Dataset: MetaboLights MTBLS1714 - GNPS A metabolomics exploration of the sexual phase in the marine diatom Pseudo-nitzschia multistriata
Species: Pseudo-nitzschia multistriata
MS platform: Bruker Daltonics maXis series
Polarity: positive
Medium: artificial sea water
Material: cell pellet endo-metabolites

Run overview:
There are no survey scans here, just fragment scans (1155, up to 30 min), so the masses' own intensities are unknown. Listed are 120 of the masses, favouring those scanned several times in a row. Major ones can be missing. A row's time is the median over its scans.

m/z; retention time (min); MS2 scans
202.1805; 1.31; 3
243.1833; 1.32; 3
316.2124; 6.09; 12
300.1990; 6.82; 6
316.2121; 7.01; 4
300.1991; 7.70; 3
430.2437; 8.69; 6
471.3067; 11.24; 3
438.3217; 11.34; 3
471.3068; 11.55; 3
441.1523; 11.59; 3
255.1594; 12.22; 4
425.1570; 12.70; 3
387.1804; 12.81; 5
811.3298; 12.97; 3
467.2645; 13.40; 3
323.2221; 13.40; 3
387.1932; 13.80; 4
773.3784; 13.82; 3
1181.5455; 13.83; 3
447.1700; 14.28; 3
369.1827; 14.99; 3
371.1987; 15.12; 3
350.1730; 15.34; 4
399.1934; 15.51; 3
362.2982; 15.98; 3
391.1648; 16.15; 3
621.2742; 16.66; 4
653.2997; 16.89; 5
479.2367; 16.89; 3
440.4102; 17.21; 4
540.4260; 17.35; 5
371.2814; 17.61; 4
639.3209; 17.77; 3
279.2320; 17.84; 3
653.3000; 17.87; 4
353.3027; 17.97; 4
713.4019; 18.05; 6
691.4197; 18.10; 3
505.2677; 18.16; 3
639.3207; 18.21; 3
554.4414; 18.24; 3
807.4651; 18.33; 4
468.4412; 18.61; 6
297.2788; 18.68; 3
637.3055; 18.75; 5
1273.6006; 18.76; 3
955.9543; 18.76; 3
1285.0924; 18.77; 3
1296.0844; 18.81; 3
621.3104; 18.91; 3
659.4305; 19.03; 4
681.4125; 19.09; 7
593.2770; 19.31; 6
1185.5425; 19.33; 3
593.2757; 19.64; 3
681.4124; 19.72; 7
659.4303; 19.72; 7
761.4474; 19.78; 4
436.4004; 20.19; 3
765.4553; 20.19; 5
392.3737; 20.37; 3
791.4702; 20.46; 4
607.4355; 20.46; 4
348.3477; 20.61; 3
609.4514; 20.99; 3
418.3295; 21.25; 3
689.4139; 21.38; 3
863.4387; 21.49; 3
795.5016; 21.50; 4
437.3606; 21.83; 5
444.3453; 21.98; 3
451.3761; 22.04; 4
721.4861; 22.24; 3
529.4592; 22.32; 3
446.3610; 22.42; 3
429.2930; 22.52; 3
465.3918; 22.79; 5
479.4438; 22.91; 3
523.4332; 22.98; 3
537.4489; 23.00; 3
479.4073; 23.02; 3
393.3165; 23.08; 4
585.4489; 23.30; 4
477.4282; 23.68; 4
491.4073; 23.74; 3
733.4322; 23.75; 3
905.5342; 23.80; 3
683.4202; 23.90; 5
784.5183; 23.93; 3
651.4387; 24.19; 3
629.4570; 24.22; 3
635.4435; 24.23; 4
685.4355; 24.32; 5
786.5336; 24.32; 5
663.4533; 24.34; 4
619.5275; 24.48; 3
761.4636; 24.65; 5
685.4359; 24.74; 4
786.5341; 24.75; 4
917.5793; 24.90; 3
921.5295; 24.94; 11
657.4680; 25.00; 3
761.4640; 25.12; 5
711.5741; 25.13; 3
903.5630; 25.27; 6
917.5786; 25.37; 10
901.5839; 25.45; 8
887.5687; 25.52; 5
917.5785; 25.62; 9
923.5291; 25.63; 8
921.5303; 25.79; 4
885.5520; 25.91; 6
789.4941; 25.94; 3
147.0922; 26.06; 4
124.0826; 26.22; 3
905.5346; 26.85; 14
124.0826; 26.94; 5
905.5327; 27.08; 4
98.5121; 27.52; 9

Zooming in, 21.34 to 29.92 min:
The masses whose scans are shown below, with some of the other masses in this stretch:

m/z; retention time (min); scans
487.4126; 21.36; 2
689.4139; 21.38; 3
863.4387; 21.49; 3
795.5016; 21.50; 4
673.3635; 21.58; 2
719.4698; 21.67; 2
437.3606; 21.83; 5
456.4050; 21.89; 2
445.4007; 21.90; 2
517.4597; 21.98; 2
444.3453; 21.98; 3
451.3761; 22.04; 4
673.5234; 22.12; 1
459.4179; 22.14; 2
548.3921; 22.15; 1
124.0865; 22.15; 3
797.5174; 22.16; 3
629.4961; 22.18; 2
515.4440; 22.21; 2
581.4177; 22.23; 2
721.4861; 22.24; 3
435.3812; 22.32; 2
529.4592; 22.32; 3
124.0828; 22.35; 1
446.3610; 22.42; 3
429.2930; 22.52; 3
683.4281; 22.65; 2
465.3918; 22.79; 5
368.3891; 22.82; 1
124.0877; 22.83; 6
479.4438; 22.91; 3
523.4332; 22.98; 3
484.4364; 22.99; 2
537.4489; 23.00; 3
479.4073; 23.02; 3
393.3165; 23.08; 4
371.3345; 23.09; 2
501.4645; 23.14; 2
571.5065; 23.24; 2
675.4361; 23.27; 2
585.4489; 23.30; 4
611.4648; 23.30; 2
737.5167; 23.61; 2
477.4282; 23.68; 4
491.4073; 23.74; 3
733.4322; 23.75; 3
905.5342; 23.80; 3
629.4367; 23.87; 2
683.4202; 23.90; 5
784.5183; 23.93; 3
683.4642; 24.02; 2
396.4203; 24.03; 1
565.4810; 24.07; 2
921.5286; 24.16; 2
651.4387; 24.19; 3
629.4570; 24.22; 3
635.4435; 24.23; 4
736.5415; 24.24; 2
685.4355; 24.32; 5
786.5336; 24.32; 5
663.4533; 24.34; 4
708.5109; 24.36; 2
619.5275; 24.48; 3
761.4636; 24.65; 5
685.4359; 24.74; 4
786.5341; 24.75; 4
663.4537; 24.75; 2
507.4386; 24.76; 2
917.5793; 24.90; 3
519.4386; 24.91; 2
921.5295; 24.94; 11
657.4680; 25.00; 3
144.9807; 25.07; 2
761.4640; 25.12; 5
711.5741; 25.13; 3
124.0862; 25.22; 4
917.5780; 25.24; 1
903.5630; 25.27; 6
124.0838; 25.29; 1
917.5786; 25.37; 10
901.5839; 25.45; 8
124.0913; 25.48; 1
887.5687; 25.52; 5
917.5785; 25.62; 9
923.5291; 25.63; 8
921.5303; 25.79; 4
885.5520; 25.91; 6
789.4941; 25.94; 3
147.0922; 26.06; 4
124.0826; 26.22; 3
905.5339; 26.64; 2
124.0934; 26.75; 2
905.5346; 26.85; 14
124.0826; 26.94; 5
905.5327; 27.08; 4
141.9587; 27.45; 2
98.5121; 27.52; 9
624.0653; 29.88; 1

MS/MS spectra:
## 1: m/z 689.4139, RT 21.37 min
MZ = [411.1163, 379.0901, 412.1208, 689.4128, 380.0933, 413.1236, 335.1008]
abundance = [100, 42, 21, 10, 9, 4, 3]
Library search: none. Tentative formulas, best first: C39H58N2NaO7+ 0.17.

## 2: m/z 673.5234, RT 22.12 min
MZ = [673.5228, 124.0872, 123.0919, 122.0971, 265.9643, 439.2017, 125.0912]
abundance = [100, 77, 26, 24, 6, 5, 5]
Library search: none. Formula: undetermined. Small ions: 124.0872 C6H10N3+, 123.0919 C7H11N2+.

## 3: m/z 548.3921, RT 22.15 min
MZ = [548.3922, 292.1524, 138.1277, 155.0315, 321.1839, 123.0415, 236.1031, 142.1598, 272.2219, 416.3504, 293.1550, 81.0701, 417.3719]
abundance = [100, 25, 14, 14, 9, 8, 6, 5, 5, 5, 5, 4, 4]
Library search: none. Formula: undetermined. Mass differences fit C5H8O4 to 416.3504. Small ions: 138.1277 C9H16N+, 81.0701 C6H9+.

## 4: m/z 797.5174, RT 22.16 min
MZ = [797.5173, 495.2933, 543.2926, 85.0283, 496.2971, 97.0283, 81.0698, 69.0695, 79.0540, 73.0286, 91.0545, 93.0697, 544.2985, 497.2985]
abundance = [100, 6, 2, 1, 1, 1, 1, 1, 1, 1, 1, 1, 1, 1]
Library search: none. Formula: undetermined. Small ions: 97.0283 C5H5O2+, 93.0697 C7H9+, 91.0545 C7H7+, 85.0283 C4H5O2+, 81.0698 C6H9+, 79.0540 C6H7+, 73.0286 C3H5O2+, 69.0695 C5H9+.

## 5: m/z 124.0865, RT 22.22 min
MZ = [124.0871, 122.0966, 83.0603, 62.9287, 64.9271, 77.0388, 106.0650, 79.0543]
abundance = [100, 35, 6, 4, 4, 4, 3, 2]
Best ion formula, uncertain: C6H10N3+. This spectrum alone may not be enough to confirm it.

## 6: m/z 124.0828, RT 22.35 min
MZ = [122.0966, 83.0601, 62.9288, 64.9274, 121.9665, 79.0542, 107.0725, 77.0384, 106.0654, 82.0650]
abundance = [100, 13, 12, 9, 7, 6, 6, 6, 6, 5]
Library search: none. Formula: undetermined.

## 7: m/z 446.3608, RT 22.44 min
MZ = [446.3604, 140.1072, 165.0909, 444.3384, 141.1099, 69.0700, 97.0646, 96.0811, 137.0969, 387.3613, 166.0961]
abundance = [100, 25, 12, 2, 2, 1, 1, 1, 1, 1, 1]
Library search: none. Formula: undetermined. Small ions: 140.1072 C8H14NO+, 97.0646 C6H9O+, 69.0700 C5H9+.

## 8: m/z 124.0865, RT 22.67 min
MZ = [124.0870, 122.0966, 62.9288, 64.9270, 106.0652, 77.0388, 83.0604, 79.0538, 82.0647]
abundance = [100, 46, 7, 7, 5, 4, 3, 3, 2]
Best ion formula, uncertain: C6H10N3+. This spectrum alone may not be enough to confirm it.

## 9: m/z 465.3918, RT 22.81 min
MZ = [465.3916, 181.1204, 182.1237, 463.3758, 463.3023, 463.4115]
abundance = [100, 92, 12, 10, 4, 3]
Best ion formula, uncertain: C27H54NaO4+.
Fragment ions:
- 465.3916 C27H54NaO4+ (precursor)
- 181.1204 C9H18NaO2+

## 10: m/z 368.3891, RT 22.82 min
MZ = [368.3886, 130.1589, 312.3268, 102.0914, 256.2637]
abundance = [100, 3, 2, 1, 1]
Tentatively N,N-dibutylhexadecanamide, CCCCCCCCCCCCCCCC(=O)N(CCCC)CCCC or a related isomer (C24H49NO, [M+H]+). Estimated probability 0.51.
Structure candidates for C24H49NO [M+H]+, most likely first:
- N,N-dibutylhexadecanamide, CCCCCCCCCCCCCCCC(=O)N(CCCC)CCCC (0.41)
- CCCCCCCCCCCCCCCC(=O)N(CC(C)C)CC(C)C (in silico) (0.07)
- something else (0.52)
Fragment ions:
- 368.3886 C24H50NO+ (precursor)
- 312.3268 C20H42NO+ (loss of C4H8)
- 256.2637 C16H34NO+
- 130.1589 C8H20N+
- 102.0914 C5H12NO+

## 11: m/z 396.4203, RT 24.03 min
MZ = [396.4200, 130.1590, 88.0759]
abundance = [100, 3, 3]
Ion formula C26H54NO+; adduct and structure open. Estimated probability 0.96.
Structure candidates for C26H53NO [M+H]+, most likely first:
- N,N-dibutyloctadecanamide, CCCCCCCCCCCCCCCCCC(=O)N(CCCC)CCCC (0.12)
- 16-methyl-N-octylheptadecanamide, CCCCCCCCNC(=O)CCCCCCCCCCCCCCC(C)C (0.05)
- something else (0.83)
Fragment ions:
- 396.4200 C26H54NO+ (precursor)
- 130.1590 C8H20N+
- 88.0759 C4H10NO+

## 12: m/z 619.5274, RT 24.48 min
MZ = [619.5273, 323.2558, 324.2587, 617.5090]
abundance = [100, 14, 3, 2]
Best ion formula, uncertain: C37H72NaO5+. Estimated probability 0.57.
Fragment ions:
- 619.5273 C37H72NaO5+ (precursor)
- 323.2558 C18H36NaO3+

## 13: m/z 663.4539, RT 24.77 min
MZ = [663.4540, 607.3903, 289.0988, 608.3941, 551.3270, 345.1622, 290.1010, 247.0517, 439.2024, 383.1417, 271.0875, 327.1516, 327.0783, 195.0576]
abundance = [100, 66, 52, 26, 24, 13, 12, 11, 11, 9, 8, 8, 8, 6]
Likely formula C42H63O4P ([M+H]+, ion C42H64O4P+). Estimated probability 0.70.
Structure candidates for C42H63O4P [M+H]+, most likely first:
- Tris(2,4-di-tert-butylphenyl)phosphate, CC(C)(C)c1ccc(OP(=O)(Oc2ccc(C(C)(C)C)cc2C(C)(C)C)Oc2ccc(C(C)(C)C)cc2C(C)(C)C)c(C(C)(C)C)c1 (0.27)
- tris(2,4-dibutylphenyl) phosphate, CCCCc1ccc(OP(=O)(Oc2ccc(CCCC)cc2CCCC)Oc2ccc(CCCC)cc2CCCC)c(CCCC)c1 (0.12)
- tris(2,3-dibutylphenyl) phosphate, CCCCc1cccc(OP(=O)(Oc2cccc(CCCC)c2CCCC)Oc2cccc(CCCC)c2CCCC)c1CCCC (0.06)
- tris(2,5-ditert-butylphenyl) phosphate, CC(C)(C)c1ccc(C(C)(C)C)c(OP(=O)(Oc2cc(C(C)(C)C)ccc2C(C)(C)C)Oc2cc(C(C)(C)C)ccc2C(C)(C)C)c1 (0.03)
- something else (0.52)
Fragment ions:
- 663.4540 C42H64O4P+ (precursor)
- 607.3903 C38H56O4P+ (loss of C4H8)
- 439.2024 C26H32O4P+
- 383.1417 C22H24O4P+
- 345.1622 C20H26O3P+
- 327.0783 C18H16O4P+
- 289.0988 C16H18O3P+
- 247.0517 C13H12O3P+

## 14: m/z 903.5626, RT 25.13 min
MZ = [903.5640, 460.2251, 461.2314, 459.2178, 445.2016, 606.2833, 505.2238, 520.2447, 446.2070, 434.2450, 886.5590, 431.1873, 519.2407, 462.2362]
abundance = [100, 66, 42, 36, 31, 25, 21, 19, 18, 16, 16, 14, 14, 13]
Best ion formula, uncertain: C55H75N4O7+. This spectrum alone may not be enough to confirm it. Estimated probability 0.66.
Fragment ions:
- 903.5640 C55H75N4O7+ (precursor)
- 886.5590 C55H74N4O6+•
- 606.2833 C36H38N4O5+•
- 520.2447 C29H34N3O6+
- 519.2407 C32H31N4O3+
- 446.2070 C26H28N3O4+
- 434.2450 C26H32N3O3+

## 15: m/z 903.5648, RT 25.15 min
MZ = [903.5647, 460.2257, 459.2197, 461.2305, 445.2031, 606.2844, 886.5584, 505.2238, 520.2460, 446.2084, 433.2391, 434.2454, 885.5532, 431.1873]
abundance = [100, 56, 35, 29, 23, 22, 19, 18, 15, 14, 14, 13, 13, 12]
Best ion formula, uncertain: C55H75N4O7+. This spectrum alone may not be enough to confirm it. Estimated probability 0.66.
Fragment ions:
- 903.5647 C55H75N4O7+ (precursor)
- 885.5532 C55H73N4O6+ (loss of H2O)
- 461.2305 C27H31N3O4+•
- 446.2084 C26H28N3O4+
- 445.2031 C29H25N4O+
- 434.2454 C26H32N3O3+
- 431.1873 C28H23N4O+

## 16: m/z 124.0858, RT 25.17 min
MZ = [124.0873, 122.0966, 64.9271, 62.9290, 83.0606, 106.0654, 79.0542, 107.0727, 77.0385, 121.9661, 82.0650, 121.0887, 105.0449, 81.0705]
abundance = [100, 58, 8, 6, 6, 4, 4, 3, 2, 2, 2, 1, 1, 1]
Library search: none. Formula: undetermined. Small ions: 83.0606 C4H7N2+, 79.0542 C6H7+.

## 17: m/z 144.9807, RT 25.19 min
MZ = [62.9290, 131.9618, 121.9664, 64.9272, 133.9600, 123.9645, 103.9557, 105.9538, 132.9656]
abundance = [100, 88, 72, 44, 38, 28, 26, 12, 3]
Likely inorganic or metal-containing ion. Estimated probability 0.80.

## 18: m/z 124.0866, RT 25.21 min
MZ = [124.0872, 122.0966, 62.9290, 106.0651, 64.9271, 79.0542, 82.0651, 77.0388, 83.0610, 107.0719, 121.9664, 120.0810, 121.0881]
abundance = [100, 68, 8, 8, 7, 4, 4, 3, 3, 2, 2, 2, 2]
Best ion formula, uncertain: C6H10N3+.

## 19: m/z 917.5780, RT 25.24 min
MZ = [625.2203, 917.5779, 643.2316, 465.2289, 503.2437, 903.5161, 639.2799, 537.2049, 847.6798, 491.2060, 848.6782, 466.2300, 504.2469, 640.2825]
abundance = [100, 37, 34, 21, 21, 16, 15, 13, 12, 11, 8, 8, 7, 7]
Best ion formula, uncertain: C56H77N4O7+. This scan alone may not settle the call. Much of the strong signal is not assigned to this ion.

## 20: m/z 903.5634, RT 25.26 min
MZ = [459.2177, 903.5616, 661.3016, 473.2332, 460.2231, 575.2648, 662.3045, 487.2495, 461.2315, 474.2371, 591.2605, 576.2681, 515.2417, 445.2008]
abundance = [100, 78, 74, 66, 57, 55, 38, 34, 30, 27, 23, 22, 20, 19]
Best ion formula, uncertain: C55H75N4O7+. Estimated probability 0.65.
Fragment ions:
- 903.5616 C55H75N4O7+ (precursor)
- 661.3016 C39H41N4O6+
- 591.2605 C35H35N4O5+
- 575.2648 C35H35N4O4+
- 515.2417 C30H33N3O5+•
- 460.2231 C27H30N3O4+
- 445.2008 C28H29O5+

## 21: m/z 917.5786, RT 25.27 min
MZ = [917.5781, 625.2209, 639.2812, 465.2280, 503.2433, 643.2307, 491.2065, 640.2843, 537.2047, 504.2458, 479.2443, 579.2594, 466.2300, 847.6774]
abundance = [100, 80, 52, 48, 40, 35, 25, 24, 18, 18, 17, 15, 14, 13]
Best ion formula, uncertain: C56H77N4O7+. This scan alone may not settle the call. Estimated probability 0.69.
Structure candidates for C56H76N4O7 [M+H]+, most likely first:
- C=Cc1c(C)c2cc3nc(c4c5nc(cc6[nH]c(cc1[nH]2)c(C)c6CC)C(C)=C5C(=O)OC4(OC)C(=O)OC)C(CCC(=O)OCC=C(C)CCCC(C)CCCC(C)CCCC(C)C)C3C (0.31)
- C=Cc1c2[nH]c(c1C)C=C1N=C(C(=C(O)C(=O)OC)C3=NC(=CC4=NC(=C2)C(C)=C4CC)C(C)=C3C(=O)OC)C(CCC(=O)OCC=C(C)CCCC(C)CCCC(C)CCCC(C)C)C1C (0.03)
- something else (0.66)
Fragment ions:
- 917.5781 C56H77N4O7+ (precursor)
- 639.2812 C36H39N4O7+
- 579.2594 C34H35N4O5+
- 491.2065 C29H31O7+

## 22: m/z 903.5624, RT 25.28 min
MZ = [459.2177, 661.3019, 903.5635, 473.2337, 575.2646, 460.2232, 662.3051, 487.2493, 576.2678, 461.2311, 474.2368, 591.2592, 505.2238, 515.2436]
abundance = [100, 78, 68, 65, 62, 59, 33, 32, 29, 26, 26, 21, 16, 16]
Best ion formula, uncertain: C55H75N4O7+. Estimated probability 0.65.
Fragment ions:
- 903.5635 C55H75N4O7+ (precursor)
- 661.3019 C39H41N4O6+
- 591.2592 C35H35N4O5+
- 575.2646 C35H35N4O4+
- 461.2311 C27H31N3O4+•
- 460.2232 C27H30N3O4+

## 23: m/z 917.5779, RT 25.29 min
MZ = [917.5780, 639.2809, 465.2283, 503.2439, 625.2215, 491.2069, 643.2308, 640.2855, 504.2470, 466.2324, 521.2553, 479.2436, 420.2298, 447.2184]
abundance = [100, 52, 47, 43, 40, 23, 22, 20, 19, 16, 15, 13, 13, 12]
Best ion formula, uncertain: C56H77N4O7+. This scan alone may not settle the call. Estimated probability 0.69.
Structure candidates for C56H76N4O7 [M+H]+, most likely first:
- C=Cc1c(C)c2cc3nc(c4c5nc(cc6[nH]c(cc1[nH]2)c(C)c6CC)C(C)=C5C(=O)OC4(OC)C(=O)OC)C(CCC(=O)OCC=C(C)CCCC(C)CCCC(C)CCCC(C)C)C3C (0.31)
- C=Cc1c2[nH]c(c1C)C=C1N=C(C(=C(O)C(=O)OC)C3=NC(=CC4=NC(=C2)C(C)=C4CC)C(C)=C3C(=O)OC)C(CCC(=O)OCC=C(C)CCCC(C)CCCC(C)CCCC(C)C)C1C (0.03)
- something else (0.66)
Fragment ions:
- 917.5780 C56H77N4O7+ (precursor)
- 639.2809 C36H39N4O7+

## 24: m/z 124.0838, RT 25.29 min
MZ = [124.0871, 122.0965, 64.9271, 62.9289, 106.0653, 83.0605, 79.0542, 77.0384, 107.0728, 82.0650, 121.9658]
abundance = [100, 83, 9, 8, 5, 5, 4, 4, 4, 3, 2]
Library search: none. Formula: undetermined.

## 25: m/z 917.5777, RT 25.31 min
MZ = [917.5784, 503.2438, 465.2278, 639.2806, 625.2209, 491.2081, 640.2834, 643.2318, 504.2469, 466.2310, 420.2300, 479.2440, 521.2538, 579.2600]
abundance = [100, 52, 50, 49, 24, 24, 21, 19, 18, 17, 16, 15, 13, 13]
Best ion formula, uncertain: C56H77N4O7+. This scan alone may not settle the call. Estimated probability 0.69.
Structure candidates for C56H76N4O7 [M+H]+, most likely first:
- C=Cc1c(C)c2cc3nc(c4c5nc(cc6[nH]c(cc1[nH]2)c(C)c6CC)C(C)=C5C(=O)OC4(OC)C(=O)OC)C(CCC(=O)OCC=C(C)CCCC(C)CCCC(C)CCCC(C)C)C3C (0.31)
- C=Cc1c2[nH]c(c1C)C=C1N=C(C(=C(O)C(=O)OC)C3=NC(=CC4=NC(=C2)C(C)=C4CC)C(C)=C3C(=O)OC)C(CCC(=O)OCC=C(C)CCCC(C)CCCC(C)CCCC(C)C)C1C (0.03)
- something else (0.66)
Fragment ions:
- 917.5784 C56H77N4O7+ (precursor)
- 639.2806 C36H39N4O7+
- 579.2600 C34H35N4O5+

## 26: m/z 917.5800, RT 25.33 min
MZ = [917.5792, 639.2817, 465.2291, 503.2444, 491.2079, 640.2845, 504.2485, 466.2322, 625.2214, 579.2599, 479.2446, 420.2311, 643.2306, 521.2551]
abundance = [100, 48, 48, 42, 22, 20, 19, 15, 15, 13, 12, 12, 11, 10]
Best ion formula, uncertain: C56H77N4O7+. Estimated probability 0.71.
Structure candidates for C56H76N4O7 [M+H]+, most likely first:
- C=Cc1c(C)c2cc3nc(c4c5nc(cc6[nH]c(cc1[nH]2)c(C)c6CC)C(C)=C5C(=O)OC4(OC)C(=O)OC)C(CCC(=O)OCC=C(C)CCCC(C)CCCC(C)CCCC(C)C)C3C (0.49)
- C=Cc1c2[nH]c(c1C)C=C1N=C(C(=C(O)C(=O)OC)C3=NC(=CC4=NC(=C2)C(C)=C4CC)C(C)=C3C(=O)OC)C(CCC(=O)OCC=C(C)CCCC(C)CCCC(C)CCCC(C)C)C1C (0.04)
- something else (0.47)
Fragment ions:
- 917.5792 C56H77N4O7+ (precursor)
- 639.2817 C36H39N4O7+
- 579.2599 C34H35N4O5+

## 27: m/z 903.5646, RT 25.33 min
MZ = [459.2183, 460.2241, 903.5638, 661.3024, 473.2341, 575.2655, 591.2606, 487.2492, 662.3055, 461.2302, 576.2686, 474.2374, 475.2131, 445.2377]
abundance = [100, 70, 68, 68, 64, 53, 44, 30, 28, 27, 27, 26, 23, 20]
Best ion formula, uncertain: C55H75N4O7+. Estimated probability 0.65.
Fragment ions:
- 903.5638 C55H75N4O7+ (precursor)
- 661.3024 C39H41N4O6+
- 591.2606 C35H35N4O5+
- 575.2655 C35H35N4O4+
- 460.2241 C27H30N3O4+
- 445.2377 C29H33O4+

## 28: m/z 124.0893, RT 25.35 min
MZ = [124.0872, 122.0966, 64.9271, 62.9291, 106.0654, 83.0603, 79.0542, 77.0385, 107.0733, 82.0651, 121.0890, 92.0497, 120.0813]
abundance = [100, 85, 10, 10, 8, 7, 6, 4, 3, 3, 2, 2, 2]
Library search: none. Formula: undetermined. Small ions: 79.0542 C6H7+.

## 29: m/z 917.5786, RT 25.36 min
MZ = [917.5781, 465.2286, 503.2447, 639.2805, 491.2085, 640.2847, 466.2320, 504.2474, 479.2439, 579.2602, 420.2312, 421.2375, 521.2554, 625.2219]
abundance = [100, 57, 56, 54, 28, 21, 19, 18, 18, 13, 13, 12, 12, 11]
Best ion formula, uncertain: C56H77N4O7+. Estimated probability 0.71.
Structure candidates for C56H76N4O7 [M+H]+, most likely first:
- C=Cc1c(C)c2cc3nc(c4c5nc(cc6[nH]c(cc1[nH]2)c(C)c6CC)C(C)=C5C(=O)OC4(OC)C(=O)OC)C(CCC(=O)OCC=C(C)CCCC(C)CCCC(C)CCCC(C)C)C3C (0.49)
- C=Cc1c2[nH]c(c1C)C=C1N=C(C(=C(O)C(=O)OC)C3=NC(=CC4=NC(=C2)C(C)=C4CC)C(C)=C3C(=O)OC)C(CCC(=O)OCC=C(C)CCCC(C)CCCC(C)CCCC(C)C)C1C (0.04)
- something else (0.47)
Fragment ions:
- 917.5781 C56H77N4O7+ (precursor)
- 639.2805 C36H39N4O7+
- 579.2602 C34H35N4O5+
- 421.2375 C27H33O4+

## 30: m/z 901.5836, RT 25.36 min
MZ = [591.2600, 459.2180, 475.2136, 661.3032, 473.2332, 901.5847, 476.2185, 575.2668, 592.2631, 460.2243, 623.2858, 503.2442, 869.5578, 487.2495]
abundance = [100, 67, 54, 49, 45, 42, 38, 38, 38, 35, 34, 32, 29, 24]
Best ion formula, uncertain: C56H77N4O6+. Estimated probability 0.54.
Fragment ions:
- 901.5847 C56H77N4O6+ (precursor)
- 869.5578 C55H73N4O5+ (loss of CH4O)
- 661.3032 C39H41N4O6+
- 623.2858 C36H39N4O6+
- 591.2600 C35H35N4O5+
- 575.2668 C35H35N4O4+
- 476.2185 C27H30N3O5+
- 460.2243 C27H30N3O4+

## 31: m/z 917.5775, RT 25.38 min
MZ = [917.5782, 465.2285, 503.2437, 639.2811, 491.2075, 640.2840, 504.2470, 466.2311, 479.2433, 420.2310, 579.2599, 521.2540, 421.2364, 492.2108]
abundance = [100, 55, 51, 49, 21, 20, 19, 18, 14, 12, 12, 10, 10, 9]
Best ion formula, uncertain: C56H77N4O7+. Estimated probability 0.71.
Structure candidates for C56H76N4O7 [M+H]+, most likely first:
- C=Cc1c(C)c2cc3nc(c4c5nc(cc6[nH]c(cc1[nH]2)c(C)c6CC)C(C)=C5C(=O)OC4(OC)C(=O)OC)C(CCC(=O)OCC=C(C)CCCC(C)CCCC(C)CCCC(C)C)C3C (0.49)
- C=Cc1c2[nH]c(c1C)C=C1N=C(C(=C(O)C(=O)OC)C3=NC(=CC4=NC(=C2)C(C)=C4CC)C(C)=C3C(=O)OC)C(CCC(=O)OCC=C(C)CCCC(C)CCCC(C)CCCC(C)C)C1C (0.04)
- something else (0.47)
Fragment ions:
- 917.5782 C56H77N4O7+ (precursor)
- 639.2811 C36H39N4O7+
- 579.2599 C34H35N4O5+
- 421.2364 C25H31N3O3+•

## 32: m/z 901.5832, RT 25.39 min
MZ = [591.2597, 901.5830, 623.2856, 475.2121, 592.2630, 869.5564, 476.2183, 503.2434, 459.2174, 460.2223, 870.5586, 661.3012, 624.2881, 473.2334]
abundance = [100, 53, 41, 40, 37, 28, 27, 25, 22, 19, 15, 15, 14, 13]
Best ion formula, uncertain: C56H77N4O6+. Estimated probability 0.53.
Structure candidates for C56H76N4O6 [M+H]+, most likely first:
- C=CC1=C(C)C2=NC1=CC1=NC(=CC3=C(C)C4=C(O)C(OC)(C(=O)OC)C(=C5NC(=C2)C(C)C5CCC(=O)OCC=C(C)CCCC(C)CCCC(C)CCCC(C)C)C4=N3)C(CC)=C1C (0.08)
- CCC1=C(C)C2=NC1=CC1=C(C)C3=C(O)C(C(=O)OC)C(=C4NC(=CC5=NC(=C2)C(C(C)=O)=C5C)C(C)C4CCC(=O)OCCC=C(C)CCCC(C)CCCC(C)CCCC(C)C)C3=N1 (0.05)
- something else (0.87)
Fragment ions:
- 901.5830 C56H77N4O6+ (precursor)
- 869.5564 C55H73N4O5+ (loss of CH4O)
- 661.3012 C39H41N4O6+
- 623.2856 C36H39N4O6+
- 591.2597 C35H35N4O5+
- 476.2183 C27H30N3O5+
- 460.2223 C27H30N3O4+

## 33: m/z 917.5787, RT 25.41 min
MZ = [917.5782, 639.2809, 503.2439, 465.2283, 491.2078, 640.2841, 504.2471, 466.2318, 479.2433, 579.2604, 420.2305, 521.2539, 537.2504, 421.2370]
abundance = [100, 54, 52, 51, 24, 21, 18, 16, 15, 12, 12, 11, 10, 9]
Best ion formula, uncertain: C56H77N4O7+. Estimated probability 0.71.
Structure candidates for C56H76N4O7 [M+H]+, most likely first:
- C=Cc1c(C)c2cc3nc(c4c5nc(cc6[nH]c(cc1[nH]2)c(C)c6CC)C(C)=C5C(=O)OC4(OC)C(=O)OC)C(CCC(=O)OCC=C(C)CCCC(C)CCCC(C)CCCC(C)C)C3C (0.49)
- C=Cc1c2[nH]c(c1C)C=C1N=C(C(=C(O)C(=O)OC)C3=NC(=CC4=NC(=C2)C(C)=C4CC)C(C)=C3C(=O)OC)C(CCC(=O)OCC=C(C)CCCC(C)CCCC(C)CCCC(C)C)C1C (0.04)
- something else (0.47)
Fragment ions:
- 917.5782 C56H77N4O7+ (precursor)
- 639.2809 C36H39N4O7+
- 579.2604 C34H35N4O5+
- 537.2504 C32H33N4O4+
- 421.2370 C27H33O4+

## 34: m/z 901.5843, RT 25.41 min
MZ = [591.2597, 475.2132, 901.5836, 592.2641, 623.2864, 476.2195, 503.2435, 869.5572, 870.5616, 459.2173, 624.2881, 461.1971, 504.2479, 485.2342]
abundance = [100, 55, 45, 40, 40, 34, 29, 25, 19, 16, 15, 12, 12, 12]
Best ion formula, uncertain: C56H77N4O6+. Estimated probability 0.53.
Structure candidates for C56H76N4O6 [M+H]+, most likely first:
- C=CC1=C(C)C2=NC1=CC1=NC(=CC3=C(C)C4=C(O)C(OC)(C(=O)OC)C(=C5NC(=C2)C(C)C5CCC(=O)OCC=C(C)CCCC(C)CCCC(C)CCCC(C)C)C4=N3)C(CC)=C1C (0.08)
- CCC1=C(C)C2=NC1=CC1=C(C)C3=C(O)C(C(=O)OC)C(=C4NC(=CC5=NC(=C2)C(C(C)=O)=C5C)C(C)C4CCC(=O)OCCC=C(C)CCCC(C)CCCC(C)CCCC(C)C)C3=N1 (0.05)
- something else (0.87)
Fragment ions:
- 901.5836 C56H77N4O6+ (precursor)
- 869.5572 C55H73N4O5+ (loss of CH4O)
- 623.2864 C36H39N4O6+
- 591.2597 C35H35N4O5+
- 476.2195 C27H30N3O5+

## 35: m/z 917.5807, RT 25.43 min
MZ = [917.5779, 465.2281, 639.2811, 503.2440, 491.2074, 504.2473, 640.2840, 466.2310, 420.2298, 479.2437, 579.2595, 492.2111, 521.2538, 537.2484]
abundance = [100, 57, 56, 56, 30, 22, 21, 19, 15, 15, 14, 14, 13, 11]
Likely formula C56H76N4O7 ([M+H]+, ion C56H77N4O7+). Estimated probability 0.70.
Structure candidates for C56H76N4O7 [M+H]+, most likely first:
- C=Cc1c(C)c2cc3nc(c4c5nc(cc6[nH]c(cc1[nH]2)c(C)c6CC)C(C)=C5C(=O)OC4(OC)C(=O)OC)C(CCC(=O)OCC=C(C)CCCC(C)CCCC(C)CCCC(C)C)C3C (0.49)
- C=Cc1c2[nH]c(c1C)C=C1N=C(C(=C(O)C(=O)OC)C3=NC(=CC4=NC(=C2)C(C)=C4CC)C(C)=C3C(=O)OC)C(CCC(=O)OCC=C(C)CCCC(C)CCCC(C)CCCC(C)C)C1C (0.04)
- something else (0.47)
Fragment ions:
- 917.5779 C56H77N4O7+ (precursor)
- 639.2811 C36H39N4O7+
- 579.2595 C34H35N4O5+
- 537.2484 C29H35N3O7+•

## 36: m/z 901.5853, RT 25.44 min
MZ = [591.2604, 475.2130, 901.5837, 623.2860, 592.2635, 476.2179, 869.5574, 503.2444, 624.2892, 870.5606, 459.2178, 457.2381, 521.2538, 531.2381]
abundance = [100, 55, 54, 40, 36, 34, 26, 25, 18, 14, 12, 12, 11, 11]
Best ion formula, uncertain: C56H77N4O6+. Estimated probability 0.53.
Structure candidates for C56H76N4O6 [M+H]+, most likely first:
- C=CC1=C(C)C2=NC1=CC1=NC(=CC3=C(C)C4=C(O)C(OC)(C(=O)OC)C(=C5NC(=C2)C(C)C5CCC(=O)OCC=C(C)CCCC(C)CCCC(C)CCCC(C)C)C4=N3)C(CC)=C1C (0.08)
- CCC1=C(C)C2=NC1=CC1=C(C)C3=C(O)C(C(=O)OC)C(=C4NC(=CC5=NC(=C2)C(C(C)=O)=C5C)C(C)C4CCC(=O)OCCC=C(C)CCCC(C)CCCC(C)CCCC(C)C)C3=N1 (0.05)
- something else (0.87)
Fragment ions:
- 901.5837 C56H77N4O6+ (precursor)
- 869.5574 C55H73N4O5+ (loss of CH4O)
- 623.2860 C36H39N4O6+
- 591.2604 C35H35N4O5+
- 531.2381 C33H31N4O3+
- 521.2538 C32H33N4O3+
- 476.2179 C27H30N3O5+

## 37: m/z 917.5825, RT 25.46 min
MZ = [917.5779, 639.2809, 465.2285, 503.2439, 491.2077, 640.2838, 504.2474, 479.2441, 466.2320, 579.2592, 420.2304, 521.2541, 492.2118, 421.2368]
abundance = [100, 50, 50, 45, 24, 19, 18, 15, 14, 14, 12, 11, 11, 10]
Best ion formula, uncertain: C56H77N4O7+. This scan alone may not settle the call. Estimated probability 0.65.
Structure candidates for C56H76N4O7 [M+H]+, most likely first:
- C=Cc1c(C)c2cc3nc(c4c5nc(cc6[nH]c(cc1[nH]2)c(C)c6CC)C(C)=C5C(=O)OC4(OC)C(=O)OC)C(CCC(=O)OCC=C(C)CCCC(C)CCCC(C)CCCC(C)C)C3C (0.26)
- something else (0.74)
Fragment ions:
- 917.5779 C56H77N4O7+ (precursor)
- 639.2809 C36H39N4O7+
- 579.2592 C34H35N4O5+

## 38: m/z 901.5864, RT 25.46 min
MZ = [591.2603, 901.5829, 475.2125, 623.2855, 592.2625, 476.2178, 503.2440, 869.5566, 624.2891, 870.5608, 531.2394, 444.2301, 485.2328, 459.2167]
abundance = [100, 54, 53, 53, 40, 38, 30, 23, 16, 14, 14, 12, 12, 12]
Best ion formula, uncertain: C56H77N4O6+. Estimated probability 0.53.
Structure candidates for C56H76N4O6 [M+H]+, most likely first:
- C=CC1=C(C)C2=NC1=CC1=NC(=CC3=C(C)C4=C(O)C(OC)(C(=O)OC)C(=C5NC(=C2)C(C)C5CCC(=O)OCC=C(C)CCCC(C)CCCC(C)CCCC(C)C)C4=N3)C(CC)=C1C (0.08)
- CCC1=C(C)C2=NC1=CC1=C(C)C3=C(O)C(C(=O)OC)C(=C4NC(=CC5=NC(=C2)C(C(C)=O)=C5C)C(C)C4CCC(=O)OCCC=C(C)CCCC(C)CCCC(C)CCCC(C)C)C3=N1 (0.05)
- something else (0.87)
Fragment ions:
- 901.5829 C56H77N4O6+ (precursor)
- 869.5566 C55H73N4O5+ (loss of CH4O)
- 623.2855 C36H39N4O6+
- 591.2603 C35H35N4O5+
- 531.2394 C33H31N4O3+
- 476.2178 C27H30N3O5+
- 459.2167 C29H31O5+

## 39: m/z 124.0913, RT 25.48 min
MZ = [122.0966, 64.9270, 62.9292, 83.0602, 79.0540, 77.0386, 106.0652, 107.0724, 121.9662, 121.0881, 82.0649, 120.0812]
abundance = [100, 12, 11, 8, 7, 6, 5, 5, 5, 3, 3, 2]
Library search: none. Formula: undetermined.

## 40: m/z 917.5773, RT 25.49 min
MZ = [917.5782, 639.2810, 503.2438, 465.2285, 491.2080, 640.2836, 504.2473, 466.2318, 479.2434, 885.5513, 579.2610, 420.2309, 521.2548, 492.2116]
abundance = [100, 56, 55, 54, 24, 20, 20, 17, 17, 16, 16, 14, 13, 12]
Likely formula C56H76N4O7 ([M+H]+, ion C56H77N4O7+). Estimated probability 0.71.
Structure candidates for C56H76N4O7 [M+H]+, most likely first:
- C=Cc1c(C)c2cc3nc(c4c5nc(cc6[nH]c(cc1[nH]2)c(C)c6CC)C(C)=C5C(=O)OC4(OC)C(=O)OC)C(CCC(=O)OCC=C(C)CCCC(C)CCCC(C)CCCC(C)C)C3C (0.49)
- C=Cc1c2[nH]c(c1C)C=C1N=C(C(=C(O)C(=O)OC)C3=NC(=CC4=NC(=C2)C(C)=C4CC)C(C)=C3C(=O)OC)C(CCC(=O)OCC=C(C)CCCC(C)CCCC(C)CCCC(C)C)C1C (0.04)
- something else (0.47)
Fragment ions:
- 917.5782 C56H77N4O7+ (precursor)
- 885.5513 C55H73N4O6+ (loss of CH4O)
- 639.2810 C36H39N4O7+
- 579.2610 C34H35N4O5+

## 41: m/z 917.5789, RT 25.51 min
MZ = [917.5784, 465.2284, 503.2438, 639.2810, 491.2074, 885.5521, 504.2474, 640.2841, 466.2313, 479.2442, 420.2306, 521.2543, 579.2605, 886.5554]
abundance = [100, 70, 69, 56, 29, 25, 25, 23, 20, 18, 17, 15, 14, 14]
Likely formula C56H76N4O7 ([M+H]+, ion C56H77N4O7+). Estimated probability 0.71.
Structure candidates for C56H76N4O7 [M+H]+, most likely first:
- C=Cc1c(C)c2cc3nc(c4c5nc(cc6[nH]c(cc1[nH]2)c(C)c6CC)C(C)=C5C(=O)OC4(OC)C(=O)OC)C(CCC(=O)OCC=C(C)CCCC(C)CCCC(C)CCCC(C)C)C3C (0.49)
- C=Cc1c2[nH]c(c1C)C=C1N=C(C(=C(O)C(=O)OC)C3=NC(=CC4=NC(=C2)C(C)=C4CC)C(C)=C3C(=O)OC)C(CCC(=O)OCC=C(C)CCCC(C)CCCC(C)CCCC(C)C)C1C (0.04)
- something else (0.47)
Fragment ions:
- 917.5784 C56H77N4O7+ (precursor)
- 885.5521 C55H73N4O6+ (loss of CH4O)
- 639.2810 C36H39N4O7+
- 579.2605 C34H35N4O5+

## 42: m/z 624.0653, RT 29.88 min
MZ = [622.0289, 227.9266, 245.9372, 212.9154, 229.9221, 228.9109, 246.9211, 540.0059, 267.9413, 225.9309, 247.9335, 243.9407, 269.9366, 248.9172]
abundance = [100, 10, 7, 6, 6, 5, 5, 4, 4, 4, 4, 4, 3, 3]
Likely inorganic or metal-containing ion. Estimated probability 0.65.

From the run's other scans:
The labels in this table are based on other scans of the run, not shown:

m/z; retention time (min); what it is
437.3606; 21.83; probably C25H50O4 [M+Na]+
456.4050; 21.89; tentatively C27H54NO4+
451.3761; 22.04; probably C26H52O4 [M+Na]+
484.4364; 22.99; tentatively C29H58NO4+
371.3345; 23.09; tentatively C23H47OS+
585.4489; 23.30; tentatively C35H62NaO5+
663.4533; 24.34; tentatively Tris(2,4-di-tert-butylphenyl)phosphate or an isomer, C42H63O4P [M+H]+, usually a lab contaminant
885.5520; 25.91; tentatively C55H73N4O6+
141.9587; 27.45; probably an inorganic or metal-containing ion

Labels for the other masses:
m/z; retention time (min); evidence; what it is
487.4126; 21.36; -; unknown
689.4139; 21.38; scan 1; unknown
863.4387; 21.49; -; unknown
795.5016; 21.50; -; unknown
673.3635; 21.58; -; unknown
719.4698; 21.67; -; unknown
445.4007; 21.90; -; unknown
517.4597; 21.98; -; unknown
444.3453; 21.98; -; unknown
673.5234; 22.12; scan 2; unknown
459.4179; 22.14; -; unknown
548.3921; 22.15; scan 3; unknown
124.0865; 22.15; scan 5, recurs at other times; tentatively C6H10N3+ (perhaps background, or a peak's tail)
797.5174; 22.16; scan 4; unknown
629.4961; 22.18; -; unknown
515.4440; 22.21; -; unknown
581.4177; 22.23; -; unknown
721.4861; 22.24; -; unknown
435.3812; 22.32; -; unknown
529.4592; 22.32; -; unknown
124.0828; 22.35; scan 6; unknown
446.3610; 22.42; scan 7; unknown
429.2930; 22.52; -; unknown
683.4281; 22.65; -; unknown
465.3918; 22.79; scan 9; tentatively C27H54NaO4+
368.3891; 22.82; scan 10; tentatively N,N-dibutylhexadecanamide or an isomer, C24H49NO [M+H]+, usually a lab contaminant
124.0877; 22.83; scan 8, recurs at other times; tentatively C6H10N3+ (perhaps background, or a peak's tail)
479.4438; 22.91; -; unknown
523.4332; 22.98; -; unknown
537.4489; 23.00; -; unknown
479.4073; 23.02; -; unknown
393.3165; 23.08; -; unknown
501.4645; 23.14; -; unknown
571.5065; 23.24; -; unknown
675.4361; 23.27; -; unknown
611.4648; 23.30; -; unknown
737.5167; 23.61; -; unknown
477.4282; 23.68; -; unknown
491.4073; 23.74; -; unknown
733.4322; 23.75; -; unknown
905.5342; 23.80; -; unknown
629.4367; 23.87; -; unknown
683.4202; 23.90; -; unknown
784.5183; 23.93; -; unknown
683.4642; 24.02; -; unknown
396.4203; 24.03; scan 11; C26H54NO+
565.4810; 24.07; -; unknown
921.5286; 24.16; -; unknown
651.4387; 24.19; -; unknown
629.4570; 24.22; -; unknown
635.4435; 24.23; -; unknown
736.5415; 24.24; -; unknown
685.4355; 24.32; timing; probably [M+Na]+ of the molecule that gives 663.4533 (tentatively Tris(2,4-di-tert-butylphenyl)phosphate or an isomer), usually a lab contaminant
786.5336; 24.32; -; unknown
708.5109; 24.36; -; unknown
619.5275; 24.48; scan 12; tentatively C37H72NaO5+
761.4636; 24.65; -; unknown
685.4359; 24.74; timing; probably [M+Na]+ of the molecule that gives 663.4537 (C42H63O4P)
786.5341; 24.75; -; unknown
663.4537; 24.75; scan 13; probably C42H63O4P [M+H]+
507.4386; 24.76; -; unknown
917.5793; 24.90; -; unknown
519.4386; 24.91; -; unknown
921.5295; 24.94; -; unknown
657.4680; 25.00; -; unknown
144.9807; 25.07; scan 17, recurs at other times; probably an inorganic or metal-containing ion (perhaps background, or a peak's tail)
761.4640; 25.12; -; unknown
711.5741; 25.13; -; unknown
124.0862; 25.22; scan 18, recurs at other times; tentatively C6H10N3+ (perhaps background, or a peak's tail)
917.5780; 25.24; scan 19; tentatively C56H77N4O7+ (the spectrum may be mixed)
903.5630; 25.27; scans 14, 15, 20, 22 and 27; tentatively C55H75N4O7+
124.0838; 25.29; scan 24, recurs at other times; unknown (perhaps background, or a peak's tail)
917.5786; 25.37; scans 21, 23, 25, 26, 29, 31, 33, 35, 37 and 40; probably C56H76N4O7 [M+H]+
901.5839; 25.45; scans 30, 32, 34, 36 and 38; tentatively C56H77N4O6+
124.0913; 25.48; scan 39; unknown
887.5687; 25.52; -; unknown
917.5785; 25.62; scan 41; probably C56H76N4O7 [M+H]+
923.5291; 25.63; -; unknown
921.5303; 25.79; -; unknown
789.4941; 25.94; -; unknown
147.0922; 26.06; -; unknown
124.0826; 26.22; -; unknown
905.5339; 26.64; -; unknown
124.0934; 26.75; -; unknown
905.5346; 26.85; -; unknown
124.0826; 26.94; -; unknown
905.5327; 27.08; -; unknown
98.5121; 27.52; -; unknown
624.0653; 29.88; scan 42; probably an inorganic or metal-containing ion

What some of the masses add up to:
- At 24.34 min, 2 masses probably come from one molecule, tentatively Tris(2,4-di-tert-butylphenyl)phosphate or an isomer (C42H63O4P), usually a lab contaminant: 663.4533 [M+H]+ and 685.4355 [M+Na]+.
- At 24.75 min, 2 masses probably come from one molecule, C42H63O4P: 663.4537 [M+H]+ and 685.4359 [M+Na]+.